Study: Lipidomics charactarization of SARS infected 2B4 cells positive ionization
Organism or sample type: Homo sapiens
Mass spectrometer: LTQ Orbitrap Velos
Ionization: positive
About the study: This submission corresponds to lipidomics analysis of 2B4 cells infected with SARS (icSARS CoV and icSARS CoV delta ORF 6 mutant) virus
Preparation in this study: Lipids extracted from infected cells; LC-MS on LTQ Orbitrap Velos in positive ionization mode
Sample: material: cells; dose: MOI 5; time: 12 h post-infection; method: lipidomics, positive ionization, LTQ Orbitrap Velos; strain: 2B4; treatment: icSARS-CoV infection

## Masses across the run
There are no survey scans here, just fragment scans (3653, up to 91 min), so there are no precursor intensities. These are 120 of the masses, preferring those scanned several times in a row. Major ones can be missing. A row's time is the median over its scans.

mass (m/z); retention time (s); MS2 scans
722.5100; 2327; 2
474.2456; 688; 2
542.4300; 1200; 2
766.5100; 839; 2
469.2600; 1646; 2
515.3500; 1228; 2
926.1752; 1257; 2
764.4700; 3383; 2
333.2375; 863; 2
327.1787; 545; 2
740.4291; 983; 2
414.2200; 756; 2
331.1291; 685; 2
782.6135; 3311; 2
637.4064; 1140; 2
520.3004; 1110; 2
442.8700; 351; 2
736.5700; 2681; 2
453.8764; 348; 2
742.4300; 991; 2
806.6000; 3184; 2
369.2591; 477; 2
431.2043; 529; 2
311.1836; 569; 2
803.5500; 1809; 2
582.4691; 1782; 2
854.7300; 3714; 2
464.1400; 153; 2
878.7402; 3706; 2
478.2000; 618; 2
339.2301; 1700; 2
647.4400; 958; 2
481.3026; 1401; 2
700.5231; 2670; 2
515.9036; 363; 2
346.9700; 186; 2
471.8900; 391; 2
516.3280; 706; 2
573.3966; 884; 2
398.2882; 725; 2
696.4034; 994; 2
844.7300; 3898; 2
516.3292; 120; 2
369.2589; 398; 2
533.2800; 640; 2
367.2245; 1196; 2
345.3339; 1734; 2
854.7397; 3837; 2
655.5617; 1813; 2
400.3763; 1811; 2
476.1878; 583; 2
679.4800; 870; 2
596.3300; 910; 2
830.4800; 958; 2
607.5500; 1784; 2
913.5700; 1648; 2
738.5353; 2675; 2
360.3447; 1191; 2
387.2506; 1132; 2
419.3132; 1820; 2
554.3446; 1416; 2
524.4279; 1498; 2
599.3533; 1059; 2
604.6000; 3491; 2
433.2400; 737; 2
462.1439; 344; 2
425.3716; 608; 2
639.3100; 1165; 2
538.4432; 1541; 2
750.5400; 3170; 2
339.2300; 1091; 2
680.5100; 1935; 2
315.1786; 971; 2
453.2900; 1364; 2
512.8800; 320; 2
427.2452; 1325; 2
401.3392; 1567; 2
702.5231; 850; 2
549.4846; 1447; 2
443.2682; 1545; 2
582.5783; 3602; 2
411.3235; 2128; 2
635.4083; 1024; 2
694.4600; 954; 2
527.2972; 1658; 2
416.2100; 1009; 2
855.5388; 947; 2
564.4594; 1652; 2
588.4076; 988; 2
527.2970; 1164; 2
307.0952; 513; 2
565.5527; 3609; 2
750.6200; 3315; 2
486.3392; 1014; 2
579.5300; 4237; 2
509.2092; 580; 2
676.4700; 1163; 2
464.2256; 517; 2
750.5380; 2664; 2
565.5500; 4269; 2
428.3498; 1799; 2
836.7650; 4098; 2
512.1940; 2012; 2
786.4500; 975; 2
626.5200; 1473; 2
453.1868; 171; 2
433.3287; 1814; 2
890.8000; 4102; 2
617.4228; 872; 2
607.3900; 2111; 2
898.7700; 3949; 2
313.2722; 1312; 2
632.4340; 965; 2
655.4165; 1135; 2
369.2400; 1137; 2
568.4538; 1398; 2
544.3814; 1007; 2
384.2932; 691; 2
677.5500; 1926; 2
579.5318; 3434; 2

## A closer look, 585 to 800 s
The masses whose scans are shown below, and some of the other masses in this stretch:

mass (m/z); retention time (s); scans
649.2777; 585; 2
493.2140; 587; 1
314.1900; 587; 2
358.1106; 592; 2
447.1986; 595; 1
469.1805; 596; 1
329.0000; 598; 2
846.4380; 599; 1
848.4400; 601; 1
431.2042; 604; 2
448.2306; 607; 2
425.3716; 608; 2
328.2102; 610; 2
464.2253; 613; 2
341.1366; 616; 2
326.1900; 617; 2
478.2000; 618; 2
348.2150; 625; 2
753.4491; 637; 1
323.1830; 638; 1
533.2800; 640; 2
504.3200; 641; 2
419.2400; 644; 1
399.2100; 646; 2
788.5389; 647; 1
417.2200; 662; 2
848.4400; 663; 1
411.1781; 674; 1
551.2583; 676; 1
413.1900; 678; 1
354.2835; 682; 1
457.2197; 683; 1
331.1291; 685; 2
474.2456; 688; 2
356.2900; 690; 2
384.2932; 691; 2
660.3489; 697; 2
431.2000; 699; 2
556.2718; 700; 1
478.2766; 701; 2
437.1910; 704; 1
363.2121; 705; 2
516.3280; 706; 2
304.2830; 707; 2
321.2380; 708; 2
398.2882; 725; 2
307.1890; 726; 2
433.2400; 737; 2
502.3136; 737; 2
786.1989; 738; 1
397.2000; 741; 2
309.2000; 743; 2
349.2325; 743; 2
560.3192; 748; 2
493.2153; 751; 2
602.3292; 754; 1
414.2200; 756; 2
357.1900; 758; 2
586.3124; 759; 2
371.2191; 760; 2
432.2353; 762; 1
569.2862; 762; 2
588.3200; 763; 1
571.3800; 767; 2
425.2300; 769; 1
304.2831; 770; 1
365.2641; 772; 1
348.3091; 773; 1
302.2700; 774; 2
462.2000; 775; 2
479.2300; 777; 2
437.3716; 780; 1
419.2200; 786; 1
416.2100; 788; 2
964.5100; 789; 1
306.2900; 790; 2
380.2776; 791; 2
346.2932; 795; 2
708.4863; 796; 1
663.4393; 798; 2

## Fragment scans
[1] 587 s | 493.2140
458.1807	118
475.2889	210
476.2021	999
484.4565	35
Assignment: Best ion formula, uncertain: C24H33N2O9+. This scan alone may not settle the call. Much of the strong signal is not assigned to this ion.

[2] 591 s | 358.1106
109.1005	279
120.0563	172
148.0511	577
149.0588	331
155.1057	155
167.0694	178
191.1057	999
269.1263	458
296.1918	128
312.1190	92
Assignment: Low-mass fragments fit 155.1057 C9H15O2+, 109.1005 C8H13+.

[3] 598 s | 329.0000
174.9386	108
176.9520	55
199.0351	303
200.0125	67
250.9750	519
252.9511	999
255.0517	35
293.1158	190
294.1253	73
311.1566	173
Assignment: Best ion formula, uncertain: C13H14BrO5+. Much of the strong signal is not assigned to this ion.

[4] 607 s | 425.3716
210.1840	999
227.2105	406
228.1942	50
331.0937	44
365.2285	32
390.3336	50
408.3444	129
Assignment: Best ion formula, uncertain: C25H49N2O3+.
Annotated peaks: 408.3444 = C25H46NO3+ (NH3 lost); 390.3336 = C25H44NO2+ (H2O + NH3 lost); 228.1942 = C13H26NO2+ (C12H23NO lost); 227.2105 = C13H27N2O+ (C12H22O2 lost); 210.1840 = C13H24NO+

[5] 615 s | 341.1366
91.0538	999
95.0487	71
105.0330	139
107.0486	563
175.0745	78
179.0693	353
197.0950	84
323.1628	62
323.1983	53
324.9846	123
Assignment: Ion C20H21O5+, likely [M+H]+ of C20H20O5; structure open.
Annotated peaks: 197.0950 = C14H13O+ (C6H8O4 lost); 179.0693 = C10H11O3+ (C10H10O2 lost); 175.0745 = C11H11O2+ (C9H10O3 lost); 107.0486 = C7H7O+; 105.0330 = C7H5O+; 95.0487 = C6H7O+; 91.0538 = C7H7+

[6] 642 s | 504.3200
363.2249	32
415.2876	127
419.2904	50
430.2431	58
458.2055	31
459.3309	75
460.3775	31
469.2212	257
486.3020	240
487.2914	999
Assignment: Ranked ion formulas (unconfirmed): C31H42N3O3+ 0.26.

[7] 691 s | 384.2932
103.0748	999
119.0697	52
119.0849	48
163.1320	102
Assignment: Ion C18H42NO7+, likely [M+NH4]+ of C18H38O7; structure open. Class: Organooxygen compounds.
Structure candidates for C18H38O7 [M+NH4]+, most likely first: CCCCOCCOCCOCOCOCCOCCOCCCC (in silico) (0.19); none of these (0.81)
Annotated peaks: 163.1320 = C8H19O3+; 119.0849 = C9H11+; 119.0697 = C5H11O3+; 103.0748 = C5H11O2+

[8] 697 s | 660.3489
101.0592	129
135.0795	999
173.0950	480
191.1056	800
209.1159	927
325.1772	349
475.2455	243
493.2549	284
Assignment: [M+NH4]+ of C39H46O8, probably CC(C)(c1ccc(OCC(O)CO)cc1)c1ccc(OCC(O)COc2ccc(C(C)(C)c3ccc(OCC4CO4)cc3)cc2)cc1. Class: Benzene and substituted derivatives.
Structure candidates for C39H46O8 [M+NH4]+, most likely first: CC(C)(c1ccc(OCC(O)CO)cc1)c1ccc(OCC(O)COc2ccc(C(C)(C)c3ccc(OCC4CO4)cc3)cc2)cc1 (0.77); none of these (0.23)
Annotated peaks: 493.2549 = C30H37O6+ (C9H13NO2 lost); 475.2455 = C30H35O5+ (C9H15NO3 lost); 325.1772 = C21H25O3+; 209.1159 = C12H17O3+ from *C(C)(C)c1ccc(OCC(O)CO)cc1; 191.1056 = C12H15O2+ from *C(C)(C)c1ccc(OCC2CO2)cc1; 173.0950 = C12H13O+; 135.0795 = C9H11O+; 101.0592 = C5H9O2+

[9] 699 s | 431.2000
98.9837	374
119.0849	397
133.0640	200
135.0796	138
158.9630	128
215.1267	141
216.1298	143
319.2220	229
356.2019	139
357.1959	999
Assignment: Best ion formula, uncertain: C22H32NaO7+. This scan alone may not settle the call.

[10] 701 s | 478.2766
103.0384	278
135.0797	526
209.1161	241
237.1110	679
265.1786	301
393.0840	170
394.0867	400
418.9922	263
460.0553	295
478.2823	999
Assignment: Low-mass fragments fit 135.0797 C9H11O+, 103.0384 C4H7O3+.

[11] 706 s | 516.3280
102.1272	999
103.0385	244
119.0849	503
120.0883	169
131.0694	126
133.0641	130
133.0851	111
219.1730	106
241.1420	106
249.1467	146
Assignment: Low-mass fragments fit 133.0851 C6H13O3+, 131.0694 C6H11O3+, 119.0849 C9H11+, 103.0385 C4H7O3+, 102.1272 C6H16N+.

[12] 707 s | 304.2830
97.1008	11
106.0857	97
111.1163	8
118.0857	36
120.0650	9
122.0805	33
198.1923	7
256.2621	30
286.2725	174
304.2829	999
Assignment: Tentatively N,N-bis(2-hydroxyethyl)tridecan-1-amine oxide, CCCCCCCCCCCCC[N+]([O-])(CCO)CCO or a related isomer (C17H37NO3, [M+H]+).
Annotated peaks: 304.2829 = C17H38NO3+ precursor; 286.2725 = C17H36NO2+ (H2O lost); 256.2621 = C16H34NO+ (CH4O2 lost); 122.0805 = C4H12NO3+ (C13H26 lost); 120.0650 = C4H10NO3+ (C13H28 lost); 118.0857 = C5H12NO2+ (C12H26O lost); 111.1163 = C8H15+; 106.0857 = C4H12NO2+ (C13H26O lost); 97.1008 = C7H13+

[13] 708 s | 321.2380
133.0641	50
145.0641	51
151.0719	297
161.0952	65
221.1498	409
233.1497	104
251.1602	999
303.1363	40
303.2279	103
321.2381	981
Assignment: Ranked ion formulas (unconfirmed): C18H34NaO3+ 0.24. Mass differences fit H2O to 303.2279.

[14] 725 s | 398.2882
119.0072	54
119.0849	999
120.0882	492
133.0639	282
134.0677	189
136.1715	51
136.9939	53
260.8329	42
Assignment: Best ion formula, uncertain: C22H40NO5+. This scan alone may not settle the call.
Annotated peaks: 133.0639 = C9H9O+; 119.0849 = C9H11+

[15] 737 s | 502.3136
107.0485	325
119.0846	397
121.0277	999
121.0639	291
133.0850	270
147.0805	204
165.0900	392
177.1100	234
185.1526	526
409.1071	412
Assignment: Best ion formula, uncertain: C29H44NO6+. This scan alone may not settle the call.
Annotated peaks: 185.1526 = C11H21O2+; 165.0900 = C10H13O2+; 147.0805 = C10H11O+; 121.0639 = C8H9O+; 121.0277 = C7H5O2+; 119.0846 = C9H11+; 107.0485 = C7H7O+

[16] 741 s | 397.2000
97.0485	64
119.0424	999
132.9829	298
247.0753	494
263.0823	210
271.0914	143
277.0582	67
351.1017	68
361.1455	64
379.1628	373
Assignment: Best ion formula, uncertain: C22H26FN4O2+. This scan alone may not settle the call. Much of the strong signal is not assigned to this ion.

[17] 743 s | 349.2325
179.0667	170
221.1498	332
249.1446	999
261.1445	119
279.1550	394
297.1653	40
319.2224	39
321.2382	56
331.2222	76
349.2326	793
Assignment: Ranked ion formulas (unconfirmed): C19H34NaO4+ 0.38.

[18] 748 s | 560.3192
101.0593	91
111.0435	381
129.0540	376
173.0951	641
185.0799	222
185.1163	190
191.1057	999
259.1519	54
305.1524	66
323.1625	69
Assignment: Ion C31H46NO8+, likely [M+NH4]+ of C31H42O8; structure open. Class: Benzene and substituted derivatives.
Annotated peaks: 323.1625 = C21H23O3+; 305.1524 = C21H21O2+; 259.1519 = C13H23O5+; 191.1057 = C12H15O2+; 185.1163 = C10H17O3+; 185.0799 = C9H13O4+; 173.0951 = C12H13O+; 129.0540 = C6H9O3+; 111.0435 = C6H7O2+; 101.0593 = C5H9O2+

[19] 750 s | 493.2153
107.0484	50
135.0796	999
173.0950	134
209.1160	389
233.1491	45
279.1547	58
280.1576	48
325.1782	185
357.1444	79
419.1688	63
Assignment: Low-mass fragments fit 135.0796 C9H11O+, 107.0484 C7H7O+.

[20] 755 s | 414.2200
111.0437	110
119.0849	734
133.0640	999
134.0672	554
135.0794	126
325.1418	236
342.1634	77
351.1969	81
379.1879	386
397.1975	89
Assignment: Low-mass fragments fit 119.0849 C9H11+, 111.0437 C6H7O2+.

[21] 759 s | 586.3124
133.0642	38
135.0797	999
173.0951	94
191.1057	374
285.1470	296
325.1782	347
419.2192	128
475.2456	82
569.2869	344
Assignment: Tentatively CC(C)(c1ccc(O)cc1)c1ccc(OCC(O)COc2ccc(C(C)(C)c3ccc(OCC4CO4)cc3)cc2)cc1 or a related isomer (C36H40O6, [M+NH4]+). Class: Benzene and substituted derivatives.
Structure candidates for C36H40O6 [M+NH4]+, most likely first: CC(C)(c1ccc(O)cc1)c1ccc(OCC(O)COc2ccc(C(C)(C)c3ccc(OCC4CO4)cc3)cc2)cc1 (0.22); CC1(C)c2ccc(cc2)OCC(O)COc2ccc(cc2)C(C)(C)c2ccc(cc2)OCC(O)COc2ccc1cc2 (0.22); none of these (0.56)
Annotated peaks: 569.2869 = C36H41O6+ (NH3 lost); 475.2456 = C30H35O5+ (C6H9NO lost); 419.2192 = C27H31O4+ (C9H13NO2 lost); 325.1782 = C21H25O3+; 285.1470 = C18H21O3+; 191.1057 = C12H15O2+; 173.0951 = C12H13O+; 135.0797 = C9H11O+

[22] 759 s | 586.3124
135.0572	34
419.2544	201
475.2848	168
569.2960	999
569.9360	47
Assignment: The ion is C36H44NO6+. This scan alone may not settle the call. Much of the strong signal is not assigned to this ion.

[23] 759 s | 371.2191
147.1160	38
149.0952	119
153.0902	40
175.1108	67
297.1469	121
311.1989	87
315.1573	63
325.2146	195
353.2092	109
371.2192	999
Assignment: The ion is C23H31O4+.
Annotated peaks: 371.2192 = C23H31O4+ precursor; 353.2092 = C23H29O3+ (H2O lost); 325.2146 = C22H29O2+ (CH2O2 lost); 315.1573 = C19H23O4+ (C4H8 lost); 311.1989 = C21H27O2+ (C2H4O2 lost); 297.1469 = C19H21O3+ (C4H10O lost); 175.1108 = C12H15O+ (C11H16O3 lost); 153.0902 = C9H13O2+; 149.0952 = C10H13O+; 147.1160 = C11H15+

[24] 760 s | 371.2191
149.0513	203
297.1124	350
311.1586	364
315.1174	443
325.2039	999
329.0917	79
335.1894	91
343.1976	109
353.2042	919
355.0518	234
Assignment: Best ion formula, uncertain: C23H31O4+. Much of the strong signal is not assigned to this ion.

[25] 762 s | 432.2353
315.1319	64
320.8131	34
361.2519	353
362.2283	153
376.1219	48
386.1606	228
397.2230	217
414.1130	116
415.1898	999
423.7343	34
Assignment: Best ion formula, uncertain: C24H34NO6+. This scan alone may not settle the call. Much of the strong signal is not assigned to this ion.

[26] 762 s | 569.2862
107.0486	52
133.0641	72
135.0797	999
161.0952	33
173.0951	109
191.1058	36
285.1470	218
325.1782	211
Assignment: Comes out with scan 21, and the two masses fit one molecule, C36H40O6, as [M+NH4]+ there and [M+H]+ here. Tentatively CC(C)(c1ccc(O)cc1)c1ccc(OCC(O)COc2ccc(C(C)(C)c3ccc(OCC4CO4)cc3)cc2)cc1 or a related isomer (C36H40O6, [M+H]+). Class: Benzene and substituted derivatives.
Annotated peaks: 325.1782 = C21H25O3+; 285.1470 = C18H21O3+; 173.0951 = C12H13O+; 135.0797 = C9H11O+; 133.0641 = C9H9O+; 107.0486 = C7H7O+

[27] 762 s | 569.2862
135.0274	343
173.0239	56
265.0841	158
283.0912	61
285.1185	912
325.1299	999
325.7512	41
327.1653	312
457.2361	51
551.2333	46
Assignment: Appears at about the same time as scan 21, and the two masses fit one molecule, C36H40O6, as [M+NH4]+ there and [M+H]+ here. So this ion is probably C36H41O6+.

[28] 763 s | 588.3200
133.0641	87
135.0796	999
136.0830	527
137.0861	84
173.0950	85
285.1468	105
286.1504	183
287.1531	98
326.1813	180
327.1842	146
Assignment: Ion C36H44NO6+, likely [M+NH4]+ of C36H40O6; structure open. What was isolated is the M+2 isotope of that ion.

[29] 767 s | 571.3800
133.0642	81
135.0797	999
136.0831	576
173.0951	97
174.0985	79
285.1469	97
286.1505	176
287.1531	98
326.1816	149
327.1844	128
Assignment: Low-mass fragments fit 135.0797 C9H11O+.

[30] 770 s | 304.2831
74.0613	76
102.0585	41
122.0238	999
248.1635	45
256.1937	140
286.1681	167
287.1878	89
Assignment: The ion is C17H38NO3+. This scan alone may not settle the call.

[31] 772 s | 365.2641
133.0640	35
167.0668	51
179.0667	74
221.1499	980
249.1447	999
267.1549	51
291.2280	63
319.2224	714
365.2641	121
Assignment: Ranked ion formulas (unconfirmed): C20H38NaO4+ 0.20; C20H36F3O2+ 0.13. Mass differences fit C2H6O to 319.2224.

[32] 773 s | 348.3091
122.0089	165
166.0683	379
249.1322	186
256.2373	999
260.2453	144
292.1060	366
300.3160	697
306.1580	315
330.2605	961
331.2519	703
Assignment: The ion is C19H42NO4+. This scan alone may not settle the call.

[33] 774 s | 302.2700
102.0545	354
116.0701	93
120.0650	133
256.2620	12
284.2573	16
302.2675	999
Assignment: Ion C17H36NO3+, likely [M+H]+ of C17H35NO3; structure open.
Annotated peaks: 302.2675 = C17H36NO3+ precursor; 284.2573 = C17H34NO2+ (H2O lost); 120.0650 = C4H10NO3+ (C13H26 lost); 116.0701 = C5H10NO2+ (C12H26O lost); 102.0545 = C4H8NO2+

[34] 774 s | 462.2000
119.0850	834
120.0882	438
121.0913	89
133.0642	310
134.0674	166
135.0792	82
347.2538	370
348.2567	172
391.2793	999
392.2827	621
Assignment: Best ion formula, uncertain: C26H28N3O5+. This scan alone may not settle the call.

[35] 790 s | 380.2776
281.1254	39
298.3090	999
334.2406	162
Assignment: Best ion formula, uncertain: C22H38NO4+. This scan alone may not settle the call. Much of the strong signal is not assigned to this ion.

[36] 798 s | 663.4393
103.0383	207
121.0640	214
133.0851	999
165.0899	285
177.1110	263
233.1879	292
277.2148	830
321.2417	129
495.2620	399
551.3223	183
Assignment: Low-mass fragments fit 133.0851 C6H13O3+, 121.0640 C8H9O+, 103.0383 C4H7O3+.

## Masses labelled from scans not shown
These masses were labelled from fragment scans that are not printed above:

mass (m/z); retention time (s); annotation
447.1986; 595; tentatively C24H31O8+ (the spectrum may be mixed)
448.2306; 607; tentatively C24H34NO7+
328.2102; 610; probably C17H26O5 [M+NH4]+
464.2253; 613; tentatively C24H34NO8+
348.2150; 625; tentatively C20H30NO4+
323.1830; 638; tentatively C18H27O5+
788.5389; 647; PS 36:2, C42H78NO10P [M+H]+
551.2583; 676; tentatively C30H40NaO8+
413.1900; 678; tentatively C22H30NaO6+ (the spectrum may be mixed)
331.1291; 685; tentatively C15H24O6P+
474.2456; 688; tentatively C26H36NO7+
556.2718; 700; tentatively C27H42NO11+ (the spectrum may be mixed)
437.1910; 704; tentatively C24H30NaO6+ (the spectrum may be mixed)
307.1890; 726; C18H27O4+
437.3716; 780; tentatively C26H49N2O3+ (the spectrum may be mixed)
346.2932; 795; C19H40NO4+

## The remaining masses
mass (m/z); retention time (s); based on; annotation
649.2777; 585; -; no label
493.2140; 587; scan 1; tentatively C24H33N2O9+ (the spectrum may be mixed)
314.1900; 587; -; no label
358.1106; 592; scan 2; no label
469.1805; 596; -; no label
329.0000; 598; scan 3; tentatively C13H14BrO5+ (the spectrum may be mixed)
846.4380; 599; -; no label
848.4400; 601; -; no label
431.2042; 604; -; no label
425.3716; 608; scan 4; tentatively C25H49N2O3+
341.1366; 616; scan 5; probably C20H20O5 [M+H]+
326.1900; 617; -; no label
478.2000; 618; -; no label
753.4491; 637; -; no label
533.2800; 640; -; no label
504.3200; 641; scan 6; no label
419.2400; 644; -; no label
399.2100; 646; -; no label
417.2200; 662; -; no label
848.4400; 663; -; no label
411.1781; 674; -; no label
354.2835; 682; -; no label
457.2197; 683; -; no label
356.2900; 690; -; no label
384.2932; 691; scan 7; probably C18H38O7 [M+NH4]+
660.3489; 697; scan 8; likely CC(C)(c1ccc(OCC(O)CO)cc1)c1ccc(OCC(O)COc2ccc(C(C)(C)c3ccc(OCC4CO4)cc3)cc2)cc1, C39H46O8 [M+NH4]+, usually a lab contaminant
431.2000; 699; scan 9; tentatively C22H32NaO7+
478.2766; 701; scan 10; no label
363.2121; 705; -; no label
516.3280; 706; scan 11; no label
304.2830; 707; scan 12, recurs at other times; tentatively N,N-bis(2-hydroxyethyl)tridecan-1-amine oxide or an isomer, C17H37NO3 [M+H]+, usually a lab contaminant (perhaps background, or a peak's tail)
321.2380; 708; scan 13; no label
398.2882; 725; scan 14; tentatively C22H40NO5+
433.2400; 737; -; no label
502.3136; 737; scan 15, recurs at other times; tentatively C29H44NO6+ (perhaps background, or a peak's tail)
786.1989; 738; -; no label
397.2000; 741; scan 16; tentatively C22H26FN4O2+ (the spectrum may be mixed)
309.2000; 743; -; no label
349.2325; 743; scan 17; no label
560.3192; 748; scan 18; probably C31H42O8 [M+NH4]+
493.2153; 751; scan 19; no label
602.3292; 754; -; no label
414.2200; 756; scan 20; no label
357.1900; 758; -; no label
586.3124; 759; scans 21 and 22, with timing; probably [M+NH4]+ of the molecule that gives 569.2862 (C36H40O6), usually a lab contaminant
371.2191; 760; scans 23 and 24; C23H31O4+
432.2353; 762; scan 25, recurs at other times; tentatively C24H34NO6+ (the spectrum may be mixed) (perhaps background, or a peak's tail)
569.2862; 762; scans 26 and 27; tentatively CC(C)(c1ccc(O)cc1)c1ccc(OCC(O)COc2ccc(C(C)(C)c3ccc(OCC4CO4)cc3)cc2)cc1 or an isomer, C36H40O6 [M+H]+, usually a lab contaminant
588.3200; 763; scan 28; perhaps an isotope peak of C36H44NO6+
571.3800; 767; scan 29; no label
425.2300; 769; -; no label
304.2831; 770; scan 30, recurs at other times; probably C17H38NO3+ (perhaps background, or a peak's tail)
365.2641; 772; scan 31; no label
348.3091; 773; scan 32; probably C19H42NO4+
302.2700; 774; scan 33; probably C17H35NO3 [M+H]+
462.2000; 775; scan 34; tentatively C26H28N3O5+
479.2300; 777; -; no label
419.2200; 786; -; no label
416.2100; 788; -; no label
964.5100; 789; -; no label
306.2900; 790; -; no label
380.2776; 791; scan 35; tentatively C22H38NO4+ (the spectrum may be mixed)
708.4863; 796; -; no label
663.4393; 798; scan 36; no label

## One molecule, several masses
- At 762 s, 2 masses probably come from one molecule, tentatively CC(C)(c1ccc(O)cc1)c1ccc(OCC(O)COc2ccc(C(C)(C)c3ccc(OCC4CO4)cc3)cc2)cc1 or an isomer (C36H40O6), usually a lab contaminant: 569.2862 [M+H]+ and 586.3124 [M+NH4]+.